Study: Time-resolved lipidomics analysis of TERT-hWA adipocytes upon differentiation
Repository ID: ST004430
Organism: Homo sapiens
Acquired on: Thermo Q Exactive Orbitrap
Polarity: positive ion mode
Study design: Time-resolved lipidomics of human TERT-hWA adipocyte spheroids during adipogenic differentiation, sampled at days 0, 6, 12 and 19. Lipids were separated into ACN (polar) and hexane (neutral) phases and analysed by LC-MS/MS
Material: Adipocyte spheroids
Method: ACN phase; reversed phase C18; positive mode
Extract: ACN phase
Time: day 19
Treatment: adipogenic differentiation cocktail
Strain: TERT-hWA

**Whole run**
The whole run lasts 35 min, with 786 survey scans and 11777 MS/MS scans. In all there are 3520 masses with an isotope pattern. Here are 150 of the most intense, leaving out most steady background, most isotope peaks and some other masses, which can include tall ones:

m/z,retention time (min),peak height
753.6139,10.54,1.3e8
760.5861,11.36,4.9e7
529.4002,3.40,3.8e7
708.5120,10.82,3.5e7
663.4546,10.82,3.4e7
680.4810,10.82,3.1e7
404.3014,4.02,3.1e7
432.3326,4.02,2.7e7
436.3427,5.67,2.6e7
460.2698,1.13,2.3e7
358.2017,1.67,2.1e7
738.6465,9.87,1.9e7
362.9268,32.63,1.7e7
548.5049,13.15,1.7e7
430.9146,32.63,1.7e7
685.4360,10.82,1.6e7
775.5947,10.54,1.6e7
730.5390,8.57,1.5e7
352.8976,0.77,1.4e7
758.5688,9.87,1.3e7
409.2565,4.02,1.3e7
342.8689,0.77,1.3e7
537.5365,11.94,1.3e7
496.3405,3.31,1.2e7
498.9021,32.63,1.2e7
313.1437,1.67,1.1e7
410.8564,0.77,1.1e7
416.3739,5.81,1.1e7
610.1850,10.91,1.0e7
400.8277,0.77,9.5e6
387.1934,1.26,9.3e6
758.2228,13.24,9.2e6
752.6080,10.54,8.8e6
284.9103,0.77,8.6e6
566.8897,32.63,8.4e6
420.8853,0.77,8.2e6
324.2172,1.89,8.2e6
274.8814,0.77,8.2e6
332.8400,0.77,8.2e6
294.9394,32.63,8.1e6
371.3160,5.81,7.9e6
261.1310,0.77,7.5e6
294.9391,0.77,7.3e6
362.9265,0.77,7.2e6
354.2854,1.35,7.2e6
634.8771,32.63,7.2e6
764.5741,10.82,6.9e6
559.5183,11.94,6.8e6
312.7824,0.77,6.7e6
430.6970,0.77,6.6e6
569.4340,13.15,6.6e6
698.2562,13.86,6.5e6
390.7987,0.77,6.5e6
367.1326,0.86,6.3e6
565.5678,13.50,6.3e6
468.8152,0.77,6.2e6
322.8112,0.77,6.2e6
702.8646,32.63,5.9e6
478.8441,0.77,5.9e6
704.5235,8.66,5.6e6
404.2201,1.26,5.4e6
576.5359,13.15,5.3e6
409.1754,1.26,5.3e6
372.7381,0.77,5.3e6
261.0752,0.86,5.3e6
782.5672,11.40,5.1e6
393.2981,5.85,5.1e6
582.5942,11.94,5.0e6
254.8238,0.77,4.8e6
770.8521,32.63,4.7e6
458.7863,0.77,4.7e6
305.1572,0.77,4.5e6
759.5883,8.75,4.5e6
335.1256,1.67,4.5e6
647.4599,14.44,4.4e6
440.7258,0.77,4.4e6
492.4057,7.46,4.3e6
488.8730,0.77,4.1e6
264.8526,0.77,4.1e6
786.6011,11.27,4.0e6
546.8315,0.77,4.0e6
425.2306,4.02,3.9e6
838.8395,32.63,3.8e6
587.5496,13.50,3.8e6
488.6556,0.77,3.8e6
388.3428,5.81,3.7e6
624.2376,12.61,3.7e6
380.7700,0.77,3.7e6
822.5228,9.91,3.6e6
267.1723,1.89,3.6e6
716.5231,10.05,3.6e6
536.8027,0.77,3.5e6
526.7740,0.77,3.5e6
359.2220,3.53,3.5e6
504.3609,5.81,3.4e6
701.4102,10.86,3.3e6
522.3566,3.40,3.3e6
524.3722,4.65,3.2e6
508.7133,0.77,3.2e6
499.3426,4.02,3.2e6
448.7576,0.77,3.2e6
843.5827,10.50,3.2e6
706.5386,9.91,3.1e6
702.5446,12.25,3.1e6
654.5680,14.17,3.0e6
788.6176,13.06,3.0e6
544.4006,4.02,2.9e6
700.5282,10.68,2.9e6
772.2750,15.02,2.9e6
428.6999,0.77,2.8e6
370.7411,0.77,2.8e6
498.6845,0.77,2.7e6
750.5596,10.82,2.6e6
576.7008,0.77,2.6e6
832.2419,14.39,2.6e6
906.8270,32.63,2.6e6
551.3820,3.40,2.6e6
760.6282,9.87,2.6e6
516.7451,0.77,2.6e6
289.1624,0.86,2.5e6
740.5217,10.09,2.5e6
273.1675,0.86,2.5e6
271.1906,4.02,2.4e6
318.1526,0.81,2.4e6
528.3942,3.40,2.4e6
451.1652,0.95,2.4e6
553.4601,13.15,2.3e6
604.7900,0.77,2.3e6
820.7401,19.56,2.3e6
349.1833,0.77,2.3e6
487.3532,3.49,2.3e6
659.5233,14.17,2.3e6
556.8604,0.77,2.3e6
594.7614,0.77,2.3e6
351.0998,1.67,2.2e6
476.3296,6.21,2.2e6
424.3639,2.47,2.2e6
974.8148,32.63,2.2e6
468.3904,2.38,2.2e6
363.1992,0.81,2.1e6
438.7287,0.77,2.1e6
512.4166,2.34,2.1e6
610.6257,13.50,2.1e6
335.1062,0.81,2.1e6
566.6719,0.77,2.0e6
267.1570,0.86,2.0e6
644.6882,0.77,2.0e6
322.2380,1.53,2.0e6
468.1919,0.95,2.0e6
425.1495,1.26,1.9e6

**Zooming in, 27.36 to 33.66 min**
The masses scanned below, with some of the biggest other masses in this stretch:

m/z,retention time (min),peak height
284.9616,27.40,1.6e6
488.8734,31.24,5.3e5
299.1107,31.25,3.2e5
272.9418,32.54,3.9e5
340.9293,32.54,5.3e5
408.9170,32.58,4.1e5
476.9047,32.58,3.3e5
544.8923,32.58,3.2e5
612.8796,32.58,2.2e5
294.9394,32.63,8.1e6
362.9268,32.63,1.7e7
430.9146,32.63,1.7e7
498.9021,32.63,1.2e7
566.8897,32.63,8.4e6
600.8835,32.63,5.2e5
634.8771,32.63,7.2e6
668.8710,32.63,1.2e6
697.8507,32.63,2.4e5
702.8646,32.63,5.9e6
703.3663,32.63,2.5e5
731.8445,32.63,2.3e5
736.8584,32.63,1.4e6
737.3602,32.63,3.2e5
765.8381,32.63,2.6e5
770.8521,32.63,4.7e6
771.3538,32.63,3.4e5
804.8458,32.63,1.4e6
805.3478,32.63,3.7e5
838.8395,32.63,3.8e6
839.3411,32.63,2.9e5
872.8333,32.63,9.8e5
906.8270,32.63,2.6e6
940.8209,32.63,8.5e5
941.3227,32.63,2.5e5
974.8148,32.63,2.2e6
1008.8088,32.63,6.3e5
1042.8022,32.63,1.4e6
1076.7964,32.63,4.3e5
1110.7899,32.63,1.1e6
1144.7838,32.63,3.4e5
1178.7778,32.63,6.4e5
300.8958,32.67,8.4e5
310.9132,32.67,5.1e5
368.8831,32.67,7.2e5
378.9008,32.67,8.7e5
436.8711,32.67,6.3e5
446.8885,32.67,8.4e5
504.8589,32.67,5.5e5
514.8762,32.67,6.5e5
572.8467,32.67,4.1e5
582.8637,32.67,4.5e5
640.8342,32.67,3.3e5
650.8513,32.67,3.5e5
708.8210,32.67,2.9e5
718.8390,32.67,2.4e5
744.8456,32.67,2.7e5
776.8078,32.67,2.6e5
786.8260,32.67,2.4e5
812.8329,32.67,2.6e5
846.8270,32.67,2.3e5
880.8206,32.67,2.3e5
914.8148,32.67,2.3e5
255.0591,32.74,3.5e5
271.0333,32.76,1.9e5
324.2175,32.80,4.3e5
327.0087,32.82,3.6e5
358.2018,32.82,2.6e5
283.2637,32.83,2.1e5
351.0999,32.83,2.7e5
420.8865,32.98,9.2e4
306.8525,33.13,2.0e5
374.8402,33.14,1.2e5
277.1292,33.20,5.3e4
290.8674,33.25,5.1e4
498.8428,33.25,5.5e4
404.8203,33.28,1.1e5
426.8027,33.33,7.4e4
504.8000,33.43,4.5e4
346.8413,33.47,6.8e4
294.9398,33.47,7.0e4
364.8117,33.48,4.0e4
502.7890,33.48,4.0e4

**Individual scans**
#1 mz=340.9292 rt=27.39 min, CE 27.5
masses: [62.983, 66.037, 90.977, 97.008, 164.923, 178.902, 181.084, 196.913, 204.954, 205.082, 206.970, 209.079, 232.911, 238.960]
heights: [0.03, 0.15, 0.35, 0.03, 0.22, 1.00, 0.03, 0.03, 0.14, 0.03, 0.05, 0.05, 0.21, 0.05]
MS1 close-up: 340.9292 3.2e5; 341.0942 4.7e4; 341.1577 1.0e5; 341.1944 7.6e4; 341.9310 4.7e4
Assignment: Likely inorganic or metal-containing ion. Confidence 0.80. The spectrum may be mixed.

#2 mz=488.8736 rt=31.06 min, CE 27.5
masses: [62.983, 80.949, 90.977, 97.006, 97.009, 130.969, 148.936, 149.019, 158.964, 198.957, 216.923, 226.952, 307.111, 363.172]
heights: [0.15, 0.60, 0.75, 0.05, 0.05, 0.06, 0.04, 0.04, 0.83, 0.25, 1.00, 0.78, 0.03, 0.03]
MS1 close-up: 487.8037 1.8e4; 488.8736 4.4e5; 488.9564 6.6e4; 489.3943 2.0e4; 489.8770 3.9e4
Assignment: Likely inorganic or metal-containing ion. Confidence 0.80.

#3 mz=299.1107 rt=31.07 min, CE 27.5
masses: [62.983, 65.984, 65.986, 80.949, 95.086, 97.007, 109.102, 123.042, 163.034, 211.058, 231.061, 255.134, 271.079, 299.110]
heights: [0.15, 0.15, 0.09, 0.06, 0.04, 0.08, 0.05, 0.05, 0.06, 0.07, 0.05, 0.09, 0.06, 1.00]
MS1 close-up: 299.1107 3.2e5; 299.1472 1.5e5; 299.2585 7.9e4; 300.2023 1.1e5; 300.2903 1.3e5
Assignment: Composition C12H20NaO7+; not identified further. This scan alone may not settle the call. The spectrum may be mixed.

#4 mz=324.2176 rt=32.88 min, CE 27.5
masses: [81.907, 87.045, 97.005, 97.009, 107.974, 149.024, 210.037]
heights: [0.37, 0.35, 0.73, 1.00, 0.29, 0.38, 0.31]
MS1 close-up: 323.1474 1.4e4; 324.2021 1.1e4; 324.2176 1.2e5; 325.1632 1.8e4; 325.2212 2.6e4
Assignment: Composition C18H30NO4+; not identified further. This scan alone may not settle the call. Some main peaks are unassigned, so the spectrum may be mixed.

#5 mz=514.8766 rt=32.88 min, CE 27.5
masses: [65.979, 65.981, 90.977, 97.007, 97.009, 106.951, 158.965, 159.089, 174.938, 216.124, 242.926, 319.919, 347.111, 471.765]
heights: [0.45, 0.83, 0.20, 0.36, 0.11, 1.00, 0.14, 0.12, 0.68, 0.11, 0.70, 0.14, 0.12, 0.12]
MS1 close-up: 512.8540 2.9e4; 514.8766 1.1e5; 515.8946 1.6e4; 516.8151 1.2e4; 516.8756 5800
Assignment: Likely inorganic or metal-containing ion. Confidence 0.80.

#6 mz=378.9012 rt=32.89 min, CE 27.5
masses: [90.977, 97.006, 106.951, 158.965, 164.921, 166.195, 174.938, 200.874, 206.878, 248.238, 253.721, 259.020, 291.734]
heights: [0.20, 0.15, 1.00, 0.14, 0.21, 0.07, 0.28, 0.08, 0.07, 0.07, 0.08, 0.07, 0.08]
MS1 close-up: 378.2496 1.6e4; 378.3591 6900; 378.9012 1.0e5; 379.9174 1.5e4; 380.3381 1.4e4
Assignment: Likely inorganic or metal-containing ion. Confidence 0.80.

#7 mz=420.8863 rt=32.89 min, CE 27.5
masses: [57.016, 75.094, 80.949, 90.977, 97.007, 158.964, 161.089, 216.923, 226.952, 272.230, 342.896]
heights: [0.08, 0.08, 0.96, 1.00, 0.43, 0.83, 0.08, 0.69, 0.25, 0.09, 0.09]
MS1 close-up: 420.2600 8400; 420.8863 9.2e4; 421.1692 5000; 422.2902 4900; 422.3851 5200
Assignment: Likely inorganic or metal-containing ion. Confidence 0.80.

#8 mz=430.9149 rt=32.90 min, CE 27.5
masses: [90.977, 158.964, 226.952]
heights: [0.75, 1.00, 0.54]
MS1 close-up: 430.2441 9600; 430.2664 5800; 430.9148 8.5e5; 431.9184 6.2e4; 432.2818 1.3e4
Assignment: Likely salt cluster ion. Confidence 0.84.

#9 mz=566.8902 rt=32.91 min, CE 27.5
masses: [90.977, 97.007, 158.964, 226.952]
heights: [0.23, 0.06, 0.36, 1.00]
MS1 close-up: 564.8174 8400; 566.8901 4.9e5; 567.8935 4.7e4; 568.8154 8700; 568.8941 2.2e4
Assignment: Likely salt cluster ion. Confidence 0.80.

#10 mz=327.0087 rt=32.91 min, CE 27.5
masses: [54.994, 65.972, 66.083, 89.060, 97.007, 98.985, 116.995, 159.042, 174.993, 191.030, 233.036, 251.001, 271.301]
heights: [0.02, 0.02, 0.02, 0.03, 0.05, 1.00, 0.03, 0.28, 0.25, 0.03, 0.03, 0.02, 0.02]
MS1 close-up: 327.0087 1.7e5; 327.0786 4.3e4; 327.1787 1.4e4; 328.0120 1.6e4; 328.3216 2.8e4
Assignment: Tentative composition C9H19Cl3O4P+.

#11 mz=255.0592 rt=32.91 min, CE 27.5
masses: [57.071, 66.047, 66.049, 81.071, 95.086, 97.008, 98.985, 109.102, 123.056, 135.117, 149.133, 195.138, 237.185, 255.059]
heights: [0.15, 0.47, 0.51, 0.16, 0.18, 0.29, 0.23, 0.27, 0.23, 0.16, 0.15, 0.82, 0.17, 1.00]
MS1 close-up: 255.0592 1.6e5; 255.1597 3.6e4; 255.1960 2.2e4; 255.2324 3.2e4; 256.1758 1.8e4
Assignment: Fragments with one fitting formula: 123.056 C6H7N2O+.

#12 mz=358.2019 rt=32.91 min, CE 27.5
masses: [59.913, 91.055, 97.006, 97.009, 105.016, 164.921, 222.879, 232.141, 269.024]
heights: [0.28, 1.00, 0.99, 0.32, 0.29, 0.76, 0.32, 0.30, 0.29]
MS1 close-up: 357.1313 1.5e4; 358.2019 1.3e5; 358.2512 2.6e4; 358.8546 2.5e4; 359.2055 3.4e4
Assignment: Tentative composition C21H28NO4+. Some main peaks are unassigned, so the spectrum may be mixed.

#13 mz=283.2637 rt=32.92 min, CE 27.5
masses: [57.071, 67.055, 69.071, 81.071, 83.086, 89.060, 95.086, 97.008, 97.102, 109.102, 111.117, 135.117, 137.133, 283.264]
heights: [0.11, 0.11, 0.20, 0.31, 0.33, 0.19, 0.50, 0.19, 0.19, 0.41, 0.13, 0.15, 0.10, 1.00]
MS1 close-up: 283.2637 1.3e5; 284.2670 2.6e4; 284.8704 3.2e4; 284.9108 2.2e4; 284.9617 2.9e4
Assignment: C18H35O2+; most likely C18H34O2 as [M+H]+. No structure assigned. Confidence 0.78.
Peak formulas, by exact mass:
- 283.264 C18H35O2+ (precursor)
- 137.133 C10H17+
- 135.117 C10H15+
- 111.117 C8H15+
- 109.102 C8H13+
- 97.102 C7H13+
- 95.086 C7H11+
- 83.086 C6H11+
- 81.071 C6H9+
- 69.071 C5H9+
- 67.055 C5H7+
- 57.071 C4H9+

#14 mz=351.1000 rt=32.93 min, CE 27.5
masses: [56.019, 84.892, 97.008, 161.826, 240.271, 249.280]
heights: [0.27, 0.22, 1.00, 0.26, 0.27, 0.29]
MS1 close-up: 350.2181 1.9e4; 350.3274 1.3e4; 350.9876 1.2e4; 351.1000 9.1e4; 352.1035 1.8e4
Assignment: Composition C19H20KO4+; not identified further. Another ion of the same compound would help confirm this. Some main peaks are unassigned, so the spectrum may be mixed.

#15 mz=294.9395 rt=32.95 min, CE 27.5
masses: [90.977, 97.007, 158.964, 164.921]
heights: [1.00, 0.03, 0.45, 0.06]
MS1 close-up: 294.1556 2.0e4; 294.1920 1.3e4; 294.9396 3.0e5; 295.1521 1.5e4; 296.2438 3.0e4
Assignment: Likely salt cluster ion. Confidence 0.80.

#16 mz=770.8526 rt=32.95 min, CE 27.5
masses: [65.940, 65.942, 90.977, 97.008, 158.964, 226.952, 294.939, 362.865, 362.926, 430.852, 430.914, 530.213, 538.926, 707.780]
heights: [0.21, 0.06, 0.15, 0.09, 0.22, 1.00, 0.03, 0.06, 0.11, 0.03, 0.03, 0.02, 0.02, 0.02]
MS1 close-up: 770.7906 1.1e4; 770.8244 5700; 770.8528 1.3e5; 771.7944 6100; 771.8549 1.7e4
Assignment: Likely salt cluster ion. This scan alone may not settle the call. Confidence 0.83.

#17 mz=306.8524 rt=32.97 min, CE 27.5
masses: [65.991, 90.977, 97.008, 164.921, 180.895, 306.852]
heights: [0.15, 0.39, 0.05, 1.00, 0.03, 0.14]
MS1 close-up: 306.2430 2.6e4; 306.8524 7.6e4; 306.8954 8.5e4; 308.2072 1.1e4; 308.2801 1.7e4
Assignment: Likely inorganic or metal-containing ion. Confidence 0.80. The spectrum may be mixed.

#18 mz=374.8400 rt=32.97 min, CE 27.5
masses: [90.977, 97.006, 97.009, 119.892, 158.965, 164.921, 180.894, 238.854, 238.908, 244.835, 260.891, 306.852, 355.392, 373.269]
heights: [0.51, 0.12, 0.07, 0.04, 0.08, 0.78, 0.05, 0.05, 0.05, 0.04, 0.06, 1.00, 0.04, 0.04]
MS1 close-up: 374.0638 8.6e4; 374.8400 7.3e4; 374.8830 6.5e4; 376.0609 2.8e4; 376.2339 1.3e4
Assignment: Likely inorganic or metal-containing ion. Confidence 0.80. The spectrum may be mixed.

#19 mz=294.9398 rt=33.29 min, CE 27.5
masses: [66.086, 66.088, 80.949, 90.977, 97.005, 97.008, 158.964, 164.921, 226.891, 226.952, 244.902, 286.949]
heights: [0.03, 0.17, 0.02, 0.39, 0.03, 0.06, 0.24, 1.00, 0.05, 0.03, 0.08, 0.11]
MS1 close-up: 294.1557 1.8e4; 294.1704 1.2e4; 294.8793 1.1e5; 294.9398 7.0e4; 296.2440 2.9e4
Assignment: Likely salt cluster ion. This scan alone may not settle the call. Confidence 0.78. The spectrum may be mixed.

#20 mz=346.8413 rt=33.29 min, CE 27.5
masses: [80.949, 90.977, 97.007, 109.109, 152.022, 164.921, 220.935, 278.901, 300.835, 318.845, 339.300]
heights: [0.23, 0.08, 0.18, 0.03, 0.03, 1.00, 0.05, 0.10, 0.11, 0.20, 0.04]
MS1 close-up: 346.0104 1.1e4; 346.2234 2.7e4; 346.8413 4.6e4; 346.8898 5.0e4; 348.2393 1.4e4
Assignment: Likely inorganic or metal-containing ion. Confidence 0.80. The spectrum may be mixed.

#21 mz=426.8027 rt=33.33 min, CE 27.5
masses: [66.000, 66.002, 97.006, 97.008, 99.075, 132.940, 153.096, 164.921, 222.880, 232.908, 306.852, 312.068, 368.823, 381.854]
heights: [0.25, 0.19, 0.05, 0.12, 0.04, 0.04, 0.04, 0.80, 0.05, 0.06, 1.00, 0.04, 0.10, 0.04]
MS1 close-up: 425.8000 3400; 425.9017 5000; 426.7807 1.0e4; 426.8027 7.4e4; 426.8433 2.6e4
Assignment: Likely inorganic or metal-containing ion. Confidence 0.80.

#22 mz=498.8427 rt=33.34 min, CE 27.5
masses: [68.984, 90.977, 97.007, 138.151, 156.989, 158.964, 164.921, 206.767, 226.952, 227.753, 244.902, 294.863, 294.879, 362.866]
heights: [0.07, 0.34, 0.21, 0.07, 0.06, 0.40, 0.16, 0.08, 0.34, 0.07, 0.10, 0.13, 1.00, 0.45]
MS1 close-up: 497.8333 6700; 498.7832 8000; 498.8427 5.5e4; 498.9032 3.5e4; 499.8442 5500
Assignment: Likely inorganic or metal-containing ion. Confidence 0.80.

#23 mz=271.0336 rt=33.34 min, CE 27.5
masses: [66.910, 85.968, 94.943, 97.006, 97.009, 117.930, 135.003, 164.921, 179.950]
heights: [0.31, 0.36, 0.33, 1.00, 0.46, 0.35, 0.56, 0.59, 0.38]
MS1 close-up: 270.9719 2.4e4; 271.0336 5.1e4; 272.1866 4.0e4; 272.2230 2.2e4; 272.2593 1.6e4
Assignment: Likely inorganic or metal-containing ion. Confidence 0.65. The spectrum may be mixed.

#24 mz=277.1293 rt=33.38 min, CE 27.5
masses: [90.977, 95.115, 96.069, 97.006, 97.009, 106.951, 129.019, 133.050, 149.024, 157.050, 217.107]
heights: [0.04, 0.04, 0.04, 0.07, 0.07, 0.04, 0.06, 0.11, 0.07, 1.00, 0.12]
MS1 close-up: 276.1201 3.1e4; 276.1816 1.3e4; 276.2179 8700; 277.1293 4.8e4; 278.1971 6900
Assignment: Likely Triethyl citrate, CCOC(=O)CC(O)(CC(=O)OCC)C(=O)OCC (C12H20O7, [M+H]+). Confidence 0.85. Class: Carboxylic acids and derivatives.
Peak formulas, by exact mass:
- 217.107 C10H17O5+ loss of C2H4O2
- 157.050 C7H9O4+
- 149.024 C8H5O3+
- 133.050 C5H9O4+
- 129.019 C5H5O4+
Structure candidates for C12H20O7 [M+H]+, most likely first:
- Triethyl citrate, CCOC(=O)CC(O)(CC(=O)OCC)C(=O)OCC (85%)
- none of these (15%)

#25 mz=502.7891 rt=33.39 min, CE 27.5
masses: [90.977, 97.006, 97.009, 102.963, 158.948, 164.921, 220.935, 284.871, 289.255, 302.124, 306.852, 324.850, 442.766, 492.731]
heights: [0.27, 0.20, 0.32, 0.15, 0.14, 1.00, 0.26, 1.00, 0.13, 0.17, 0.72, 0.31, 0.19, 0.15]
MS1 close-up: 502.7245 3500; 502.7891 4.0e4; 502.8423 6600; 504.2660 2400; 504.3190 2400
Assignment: Likely inorganic or metal-containing ion. Confidence 0.80.

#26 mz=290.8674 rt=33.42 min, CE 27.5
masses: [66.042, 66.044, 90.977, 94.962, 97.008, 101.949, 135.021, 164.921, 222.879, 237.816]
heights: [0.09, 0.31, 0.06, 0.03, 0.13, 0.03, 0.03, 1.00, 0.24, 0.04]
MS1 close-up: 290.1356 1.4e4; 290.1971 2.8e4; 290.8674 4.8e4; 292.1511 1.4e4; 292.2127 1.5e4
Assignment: Likely inorganic or metal-containing ion. Confidence 0.80.

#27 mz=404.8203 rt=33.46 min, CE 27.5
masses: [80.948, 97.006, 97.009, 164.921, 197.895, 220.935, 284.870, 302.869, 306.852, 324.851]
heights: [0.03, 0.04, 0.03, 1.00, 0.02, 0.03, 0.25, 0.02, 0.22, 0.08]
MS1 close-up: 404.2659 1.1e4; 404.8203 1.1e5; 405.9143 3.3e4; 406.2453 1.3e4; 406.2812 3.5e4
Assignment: Likely inorganic or metal-containing ion. Confidence 0.80.

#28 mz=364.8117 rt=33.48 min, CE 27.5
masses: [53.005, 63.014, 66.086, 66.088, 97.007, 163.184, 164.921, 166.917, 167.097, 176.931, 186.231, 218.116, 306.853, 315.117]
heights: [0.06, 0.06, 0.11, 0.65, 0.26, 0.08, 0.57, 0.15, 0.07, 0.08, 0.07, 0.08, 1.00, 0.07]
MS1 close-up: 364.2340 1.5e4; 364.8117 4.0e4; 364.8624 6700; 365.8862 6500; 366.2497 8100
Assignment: Likely inorganic or metal-containing ion. Confidence 0.80.

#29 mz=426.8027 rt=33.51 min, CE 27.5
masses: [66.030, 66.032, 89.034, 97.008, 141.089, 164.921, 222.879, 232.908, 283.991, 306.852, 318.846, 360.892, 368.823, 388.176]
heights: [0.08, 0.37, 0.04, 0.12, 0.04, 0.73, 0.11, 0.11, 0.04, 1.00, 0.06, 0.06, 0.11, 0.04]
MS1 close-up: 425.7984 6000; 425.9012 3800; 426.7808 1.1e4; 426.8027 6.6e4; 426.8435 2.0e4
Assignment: Likely inorganic or metal-containing ion. Confidence 0.80.

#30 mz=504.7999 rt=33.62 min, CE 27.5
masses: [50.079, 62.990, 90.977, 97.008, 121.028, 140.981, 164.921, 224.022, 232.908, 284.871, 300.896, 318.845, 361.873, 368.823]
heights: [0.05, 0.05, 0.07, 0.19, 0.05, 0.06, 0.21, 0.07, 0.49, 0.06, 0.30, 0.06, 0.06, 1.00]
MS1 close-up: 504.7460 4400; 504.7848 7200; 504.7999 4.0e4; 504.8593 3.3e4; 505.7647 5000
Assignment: Likely inorganic or metal-containing ion. Confidence 0.80. The spectrum may be mixed.

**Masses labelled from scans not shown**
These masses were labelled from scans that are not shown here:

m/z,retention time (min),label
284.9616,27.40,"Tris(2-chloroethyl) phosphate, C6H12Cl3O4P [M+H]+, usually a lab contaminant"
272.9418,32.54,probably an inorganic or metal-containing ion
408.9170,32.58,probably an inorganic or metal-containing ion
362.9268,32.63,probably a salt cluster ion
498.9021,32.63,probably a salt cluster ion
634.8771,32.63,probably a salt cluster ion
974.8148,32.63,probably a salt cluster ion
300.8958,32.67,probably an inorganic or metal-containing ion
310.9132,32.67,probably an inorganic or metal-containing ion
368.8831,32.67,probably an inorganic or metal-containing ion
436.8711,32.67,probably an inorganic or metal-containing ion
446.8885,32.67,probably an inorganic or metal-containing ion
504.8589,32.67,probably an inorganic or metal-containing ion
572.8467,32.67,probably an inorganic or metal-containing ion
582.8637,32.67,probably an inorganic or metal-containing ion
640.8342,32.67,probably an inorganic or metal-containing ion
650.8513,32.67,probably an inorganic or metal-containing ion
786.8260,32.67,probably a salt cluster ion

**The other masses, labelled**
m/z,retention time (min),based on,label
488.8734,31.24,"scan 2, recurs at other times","probably an inorganic or metal-containing ion (perhaps background, or a peak's tail)"
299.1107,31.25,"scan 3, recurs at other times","probably C12H20NaO7+ (the spectrum may be mixed) (perhaps background, or a peak's tail)"
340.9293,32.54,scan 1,probably an inorganic or metal-containing ion
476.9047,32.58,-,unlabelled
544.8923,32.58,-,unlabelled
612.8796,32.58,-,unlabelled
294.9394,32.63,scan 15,probably a salt cluster ion
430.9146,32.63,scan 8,probably a salt cluster ion
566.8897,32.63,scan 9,probably a salt cluster ion
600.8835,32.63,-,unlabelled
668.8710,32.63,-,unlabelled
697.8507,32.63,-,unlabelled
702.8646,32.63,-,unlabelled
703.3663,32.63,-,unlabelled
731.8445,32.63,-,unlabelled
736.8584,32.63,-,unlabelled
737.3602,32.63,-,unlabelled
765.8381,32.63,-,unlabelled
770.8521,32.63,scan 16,probably a salt cluster ion
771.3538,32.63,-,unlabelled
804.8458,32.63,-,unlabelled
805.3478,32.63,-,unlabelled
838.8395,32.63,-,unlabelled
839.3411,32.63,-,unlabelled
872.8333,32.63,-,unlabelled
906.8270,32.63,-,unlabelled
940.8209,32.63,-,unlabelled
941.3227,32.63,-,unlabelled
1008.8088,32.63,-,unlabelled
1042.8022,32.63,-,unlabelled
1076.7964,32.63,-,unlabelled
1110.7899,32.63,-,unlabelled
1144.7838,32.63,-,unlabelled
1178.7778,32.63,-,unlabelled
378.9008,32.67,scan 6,probably an inorganic or metal-containing ion
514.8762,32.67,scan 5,probably an inorganic or metal-containing ion
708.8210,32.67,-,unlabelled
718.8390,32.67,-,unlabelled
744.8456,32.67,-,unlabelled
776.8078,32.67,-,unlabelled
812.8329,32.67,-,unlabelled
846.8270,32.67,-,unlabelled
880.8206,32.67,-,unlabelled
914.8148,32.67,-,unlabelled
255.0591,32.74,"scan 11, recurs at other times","unlabelled (perhaps background, or a peak's tail)"
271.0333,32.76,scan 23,probably an inorganic or metal-containing ion
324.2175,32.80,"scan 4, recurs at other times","probably C18H30NO4+ (the spectrum may be mixed) (perhaps background, or a peak's tail)"
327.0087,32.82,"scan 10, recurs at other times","tentatively C9H19Cl3O4P+ (perhaps background, or a peak's tail)"
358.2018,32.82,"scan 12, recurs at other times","tentatively C21H28NO4+ (the spectrum may be mixed) (perhaps background, or a peak's tail)"
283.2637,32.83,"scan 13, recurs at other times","probably C18H34O2 [M+H]+ (perhaps background, or a peak's tail)"
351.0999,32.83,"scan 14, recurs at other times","probably C19H20KO4+ (the spectrum may be mixed) (perhaps background, or a peak's tail)"
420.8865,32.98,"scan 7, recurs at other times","probably an inorganic or metal-containing ion (perhaps background, or a peak's tail)"
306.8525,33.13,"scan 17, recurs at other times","probably an inorganic or metal-containing ion (perhaps background, or a peak's tail)"
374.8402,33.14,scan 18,probably an inorganic or metal-containing ion
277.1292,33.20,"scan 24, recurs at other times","likely Triethyl citrate, C12H20O7 [M+H]+, usually a lab contaminant (perhaps background, or a peak's tail)"
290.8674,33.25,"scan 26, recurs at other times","probably an inorganic or metal-containing ion (perhaps background, or a peak's tail)"
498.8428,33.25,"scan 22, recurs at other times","probably an inorganic or metal-containing ion (perhaps background, or a peak's tail)"
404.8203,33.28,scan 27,probably an inorganic or metal-containing ion
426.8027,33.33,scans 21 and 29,probably an inorganic or metal-containing ion
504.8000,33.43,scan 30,probably an inorganic or metal-containing ion
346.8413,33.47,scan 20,probably an inorganic or metal-containing ion
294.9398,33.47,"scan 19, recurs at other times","probably a salt cluster ion (perhaps background, or a peak's tail)"
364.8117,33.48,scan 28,probably an inorganic or metal-containing ion
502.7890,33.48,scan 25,probably an inorganic or metal-containing ion